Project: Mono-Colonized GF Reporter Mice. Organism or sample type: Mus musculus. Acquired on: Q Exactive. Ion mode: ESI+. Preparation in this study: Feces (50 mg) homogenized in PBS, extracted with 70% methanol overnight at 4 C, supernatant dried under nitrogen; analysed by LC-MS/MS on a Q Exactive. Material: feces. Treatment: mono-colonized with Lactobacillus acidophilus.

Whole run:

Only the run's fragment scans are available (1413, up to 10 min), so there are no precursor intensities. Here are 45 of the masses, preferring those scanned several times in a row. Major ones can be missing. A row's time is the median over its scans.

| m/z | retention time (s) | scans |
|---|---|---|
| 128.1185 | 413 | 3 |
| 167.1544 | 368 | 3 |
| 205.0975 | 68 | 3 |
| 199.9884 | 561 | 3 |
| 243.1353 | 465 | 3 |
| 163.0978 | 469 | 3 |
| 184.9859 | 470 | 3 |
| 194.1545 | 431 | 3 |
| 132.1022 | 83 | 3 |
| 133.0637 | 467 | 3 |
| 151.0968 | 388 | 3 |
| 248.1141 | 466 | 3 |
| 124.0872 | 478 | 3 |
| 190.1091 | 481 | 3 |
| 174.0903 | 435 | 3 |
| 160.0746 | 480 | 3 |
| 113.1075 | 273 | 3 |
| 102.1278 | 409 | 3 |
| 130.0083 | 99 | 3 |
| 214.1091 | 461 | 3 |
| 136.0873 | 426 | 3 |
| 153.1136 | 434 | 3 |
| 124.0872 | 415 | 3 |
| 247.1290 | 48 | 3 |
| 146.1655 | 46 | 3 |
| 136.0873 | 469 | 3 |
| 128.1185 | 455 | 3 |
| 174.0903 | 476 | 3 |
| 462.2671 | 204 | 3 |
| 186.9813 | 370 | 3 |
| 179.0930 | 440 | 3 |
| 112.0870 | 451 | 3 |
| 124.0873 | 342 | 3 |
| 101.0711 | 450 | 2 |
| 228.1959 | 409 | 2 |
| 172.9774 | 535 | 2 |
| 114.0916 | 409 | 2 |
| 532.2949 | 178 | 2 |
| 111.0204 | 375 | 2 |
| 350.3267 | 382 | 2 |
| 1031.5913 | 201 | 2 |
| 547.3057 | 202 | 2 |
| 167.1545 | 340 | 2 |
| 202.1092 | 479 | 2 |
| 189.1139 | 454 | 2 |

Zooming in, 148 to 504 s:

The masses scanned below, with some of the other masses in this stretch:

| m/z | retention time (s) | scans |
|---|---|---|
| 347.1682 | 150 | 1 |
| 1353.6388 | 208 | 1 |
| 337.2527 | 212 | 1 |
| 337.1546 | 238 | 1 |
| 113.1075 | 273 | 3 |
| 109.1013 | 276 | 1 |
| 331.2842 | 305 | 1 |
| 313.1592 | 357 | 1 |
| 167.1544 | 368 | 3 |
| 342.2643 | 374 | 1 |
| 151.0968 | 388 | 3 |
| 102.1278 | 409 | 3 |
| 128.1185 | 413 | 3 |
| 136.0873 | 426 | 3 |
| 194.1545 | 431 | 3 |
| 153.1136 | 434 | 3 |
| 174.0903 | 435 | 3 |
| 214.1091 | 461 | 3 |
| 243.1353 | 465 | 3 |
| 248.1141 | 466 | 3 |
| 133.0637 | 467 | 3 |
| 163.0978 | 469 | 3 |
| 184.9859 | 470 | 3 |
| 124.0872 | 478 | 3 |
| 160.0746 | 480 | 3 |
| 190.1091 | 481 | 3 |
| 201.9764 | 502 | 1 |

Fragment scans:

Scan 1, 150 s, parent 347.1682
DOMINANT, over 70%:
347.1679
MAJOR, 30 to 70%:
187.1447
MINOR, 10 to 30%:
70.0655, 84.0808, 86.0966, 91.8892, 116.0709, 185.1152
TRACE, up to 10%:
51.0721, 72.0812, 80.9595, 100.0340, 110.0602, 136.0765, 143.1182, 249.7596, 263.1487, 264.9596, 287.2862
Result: Losses from the precursor: C6H10O5 to 185.1152. Small ions: 143.1182 C7H15N2O+, 116.0709 C5H10NO2+, 110.0602 C6H8NO+, 86.0966 C5H12N+, 84.0808 C5H10N+, 72.0812 C4H10N+, 70.0655 C4H8N+.

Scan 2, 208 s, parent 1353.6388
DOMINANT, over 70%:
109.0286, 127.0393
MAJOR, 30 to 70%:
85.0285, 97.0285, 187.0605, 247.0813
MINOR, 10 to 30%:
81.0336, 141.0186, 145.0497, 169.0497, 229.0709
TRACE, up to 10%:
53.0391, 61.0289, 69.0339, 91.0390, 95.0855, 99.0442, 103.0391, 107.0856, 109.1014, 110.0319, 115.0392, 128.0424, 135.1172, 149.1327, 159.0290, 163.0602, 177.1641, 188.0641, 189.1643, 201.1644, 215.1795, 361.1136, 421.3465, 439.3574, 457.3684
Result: Tentative composition C63H101O31+.
Fragment ions: m/z 53.0391 C4H5+; m/z 61.0289 C2H5O2+; m/z 69.0339 C4H5O+; m/z 81.0336 C5H5O+; m/z 85.0285 C4H5O2+; m/z 91.0390 C3H7O3+; m/z 95.0855 C7H11+; m/z 97.0285 C5H5O2+; m/z 99.0442 C5H7O2+; m/z 109.0286 C6H5O2+; m/z 109.1014 C8H13+; m/z 115.0392 C5H7O3+; m/z 127.0393 C6H7O3+; m/z 141.0186 C6H5O4+; m/z 145.0497 C6H9O4+; m/z 149.1327 C11H17+; m/z 163.0602 C6H11O5+; m/z 169.0497 C8H9O4+; m/z 187.0605 C8H11O5+; m/z 189.1643 C14H21+; m/z 229.0709 C10H13O6+; m/z 247.0813 C10H15O7+; m/z 421.3465 C30H45O+; m/z 439.3574 C30H47O2+

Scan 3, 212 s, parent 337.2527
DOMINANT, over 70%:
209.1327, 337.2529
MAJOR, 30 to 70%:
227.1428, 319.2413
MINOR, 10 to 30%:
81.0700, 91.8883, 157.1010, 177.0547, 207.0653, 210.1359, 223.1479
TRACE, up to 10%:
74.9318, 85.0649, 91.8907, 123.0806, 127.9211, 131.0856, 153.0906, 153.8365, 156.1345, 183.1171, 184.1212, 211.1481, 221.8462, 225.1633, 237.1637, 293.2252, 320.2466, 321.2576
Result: Tentative composition C24H33O+.
Fragment ions: m/z 81.0700 C6H9+; m/z 85.0649 C5H9O+; m/z 123.0806 C8H11O+; m/z 131.0856 C10H11+; m/z 157.1010 C12H13+ (C12H20O lost); m/z 183.1171 C14H15+ (C10H18O lost); m/z 209.1327 C16H17+ (C8H16O lost); m/z 211.1481 C16H19+ (C8H14O lost); m/z 223.1479 C17H19+ (C7H14O lost); m/z 225.1633 C17H21+ (C7H12O lost); m/z 227.1428 C16H19O+ (C8H14 lost); m/z 237.1637 C18H21+ (C6H12O lost); m/z 337.2529 precursor

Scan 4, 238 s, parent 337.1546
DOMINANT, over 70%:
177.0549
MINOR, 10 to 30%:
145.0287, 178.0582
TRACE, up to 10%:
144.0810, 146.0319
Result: Likely COc1cc(C=CC(=O)NCCc2c[nH]c3ccccc23)ccc1O (C20H20N2O3, [M+H]+).
Ranked candidates for C20H20N2O3 [M+H]+: 0.76 COc1cc(C=CC(=O)NCCc2c[nH]c3ccccc23)ccc1O; 0.24 not listed
Fragment ions: m/z 145.0287 C9H5O2+ (C11H16N2O lost); m/z 177.0549 C10H9O3+ feruloyl acylium

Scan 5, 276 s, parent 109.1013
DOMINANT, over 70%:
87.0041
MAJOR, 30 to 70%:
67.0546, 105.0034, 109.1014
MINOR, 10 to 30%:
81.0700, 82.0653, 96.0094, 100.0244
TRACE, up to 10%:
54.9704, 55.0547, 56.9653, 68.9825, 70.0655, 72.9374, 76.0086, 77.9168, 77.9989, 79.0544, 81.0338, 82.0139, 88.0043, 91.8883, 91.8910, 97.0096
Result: The ion is C8H13+. This scan alone may not settle the call. Some main peaks are unassigned, so the spectrum may be mixed.

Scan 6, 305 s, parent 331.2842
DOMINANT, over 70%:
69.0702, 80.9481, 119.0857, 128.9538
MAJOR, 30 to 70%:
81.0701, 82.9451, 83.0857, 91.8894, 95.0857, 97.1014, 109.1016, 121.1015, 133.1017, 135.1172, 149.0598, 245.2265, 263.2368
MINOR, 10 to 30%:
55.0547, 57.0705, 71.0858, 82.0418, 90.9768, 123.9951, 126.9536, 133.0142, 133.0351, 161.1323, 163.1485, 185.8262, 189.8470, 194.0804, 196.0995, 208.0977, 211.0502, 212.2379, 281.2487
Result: Tentative composition C19H39O4+.
Fragment ions: m/z 55.0547 C4H7+; m/z 57.0705 C4H9+; m/z 69.0702 C5H9+; m/z 71.0858 C5H11+; m/z 81.0701 C6H9+; m/z 83.0857 C6H11+; m/z 95.0857 C7H11+; m/z 97.1014 C7H13+; m/z 109.1016 C8H13+; m/z 119.0857 C9H11+; m/z 121.1015 C9H13+; m/z 133.1017 C10H13+; m/z 135.1172 C10H15+; m/z 161.1323 C12H17+; m/z 163.1485 C12H19+; m/z 245.2265 C18H29+; m/z 263.2368 C18H31O+; m/z 281.2487 C18H33O2+

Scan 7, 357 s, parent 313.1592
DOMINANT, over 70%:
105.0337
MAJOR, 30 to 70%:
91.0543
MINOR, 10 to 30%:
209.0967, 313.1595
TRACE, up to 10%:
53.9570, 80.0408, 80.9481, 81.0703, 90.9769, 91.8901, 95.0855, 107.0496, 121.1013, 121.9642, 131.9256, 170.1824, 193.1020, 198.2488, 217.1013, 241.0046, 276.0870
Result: C23H21O+; most likely C23H20O as [M+H]+. No structure assigned.
Ranked candidates for C23H20O [M+H]+: 0.34 1,3,5-triphenylpent-2-en-1-one, O=C(C=C(CCc1ccccc1)c1ccccc1)c1ccccc1; 0.08 2-benzyl-1,4-diphenylbut-3-en-1-one, O=C(c1ccccc1)C(C=Cc1ccccc1)Cc1ccccc1; 0.03 [(2R,3R)-2,3-diphenylcyclobutyl]-phenylmethanone, O=C(c1ccccc1)C1CC(c2ccccc2)C1c1ccccc1; 0.55 not listed
Fragment ions: m/z 81.0703 C6H9+; m/z 91.0543 C7H7+; m/z 95.0855 C7H11+; m/z 105.0337 C7H5O+; m/z 107.0496 C7H7O+; m/z 121.1013 C9H13+ (C14H8O lost); m/z 193.1020 C15H13+ (C8H8O lost); m/z 209.0967 C15H13O+ (C8H8 lost); m/z 217.1013 C17H13+ (C6H8O lost); m/z 313.1595 precursor

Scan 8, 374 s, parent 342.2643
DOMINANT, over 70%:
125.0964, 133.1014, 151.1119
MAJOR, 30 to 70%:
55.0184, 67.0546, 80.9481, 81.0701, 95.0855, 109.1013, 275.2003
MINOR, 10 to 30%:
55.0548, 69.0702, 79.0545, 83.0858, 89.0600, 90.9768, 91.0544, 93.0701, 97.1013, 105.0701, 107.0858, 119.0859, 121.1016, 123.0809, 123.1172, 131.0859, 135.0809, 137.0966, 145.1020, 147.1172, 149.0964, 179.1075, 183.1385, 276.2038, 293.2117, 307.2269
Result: A weak lead: FA 18:3;O2 methyl ester, C19H32O4, [M+NH4]+.
Fragment ions: m/z 55.0184 C3H3O+; m/z 55.0548 C4H7+; m/z 67.0546 C5H7+; m/z 69.0702 C5H9+; m/z 79.0545 C6H7+; m/z 81.0701 C6H9+; m/z 83.0858 C6H11+; m/z 91.0544 C7H7+; m/z 93.0701 C7H9+; m/z 95.0855 C7H11+; m/z 97.1013 C7H13+; m/z 105.0701 C8H9+; m/z 107.0858 C8H11+; m/z 109.1013 C8H13+; m/z 119.0859 C9H11+; m/z 121.1016 C9H13+; m/z 123.0809 C8H11O+; m/z 123.1172 C9H15+; m/z 125.0964 C8H13O+; m/z 131.0859 C10H11+; m/z 133.1014 C10H13+; m/z 135.0809 C9H11O+; m/z 137.0966 C9H13O+; m/z 145.1020 C11H13+; m/z 147.1172 C11H15+; m/z 149.0964 C10H13O+; m/z 151.1119 C10H15O+ (C9H21NO3 lost); m/z 179.1075 C11H15O2+; m/z 183.1385 C11H19O2+ (C8H17NO2 lost); m/z 275.2003 C18H27O2+; m/z 293.2117 C18H29O3+; m/z 307.2269 C19H31O3+ (H2O + NH3 lost)

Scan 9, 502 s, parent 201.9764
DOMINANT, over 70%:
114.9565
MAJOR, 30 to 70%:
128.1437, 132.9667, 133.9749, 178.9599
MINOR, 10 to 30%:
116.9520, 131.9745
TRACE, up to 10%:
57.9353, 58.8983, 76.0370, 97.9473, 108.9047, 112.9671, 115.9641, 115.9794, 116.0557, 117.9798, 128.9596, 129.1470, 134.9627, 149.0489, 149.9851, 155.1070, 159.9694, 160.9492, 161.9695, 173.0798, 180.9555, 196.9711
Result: Likely inorganic or metal-containing ion.

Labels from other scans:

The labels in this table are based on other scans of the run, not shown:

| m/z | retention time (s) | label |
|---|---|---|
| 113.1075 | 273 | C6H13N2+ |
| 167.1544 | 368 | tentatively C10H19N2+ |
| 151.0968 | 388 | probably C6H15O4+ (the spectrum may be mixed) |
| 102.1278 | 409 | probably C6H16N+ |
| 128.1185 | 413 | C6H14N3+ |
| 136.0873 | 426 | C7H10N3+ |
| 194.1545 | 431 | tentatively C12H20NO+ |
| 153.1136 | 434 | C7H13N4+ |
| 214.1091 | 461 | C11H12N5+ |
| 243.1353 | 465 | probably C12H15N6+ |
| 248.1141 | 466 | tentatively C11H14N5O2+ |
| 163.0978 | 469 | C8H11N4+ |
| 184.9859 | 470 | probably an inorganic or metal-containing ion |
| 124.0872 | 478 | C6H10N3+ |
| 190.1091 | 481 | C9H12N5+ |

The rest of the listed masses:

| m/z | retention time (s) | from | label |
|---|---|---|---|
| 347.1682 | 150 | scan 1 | unknown |
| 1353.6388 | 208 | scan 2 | tentatively C63H101O31+ |
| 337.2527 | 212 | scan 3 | tentatively C24H33O+ |
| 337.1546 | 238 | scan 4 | likely COc1cc(C=CC(=O)NCCc2c[nH]c3ccccc23)ccc1O, C20H20N2O3 [M+H]+ |
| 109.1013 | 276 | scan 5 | probably C8H13+ (the spectrum may be mixed) |
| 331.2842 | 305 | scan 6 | tentatively C19H39O4+ |
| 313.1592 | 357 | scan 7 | probably C23H20O [M+H]+ |
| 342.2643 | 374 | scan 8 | tentatively FA 18:3;O2 methyl ester, C19H32O4 [M+NH4]+ |
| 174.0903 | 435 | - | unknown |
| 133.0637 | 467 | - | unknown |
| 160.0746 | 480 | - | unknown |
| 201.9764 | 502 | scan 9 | probably an inorganic or metal-containing ion |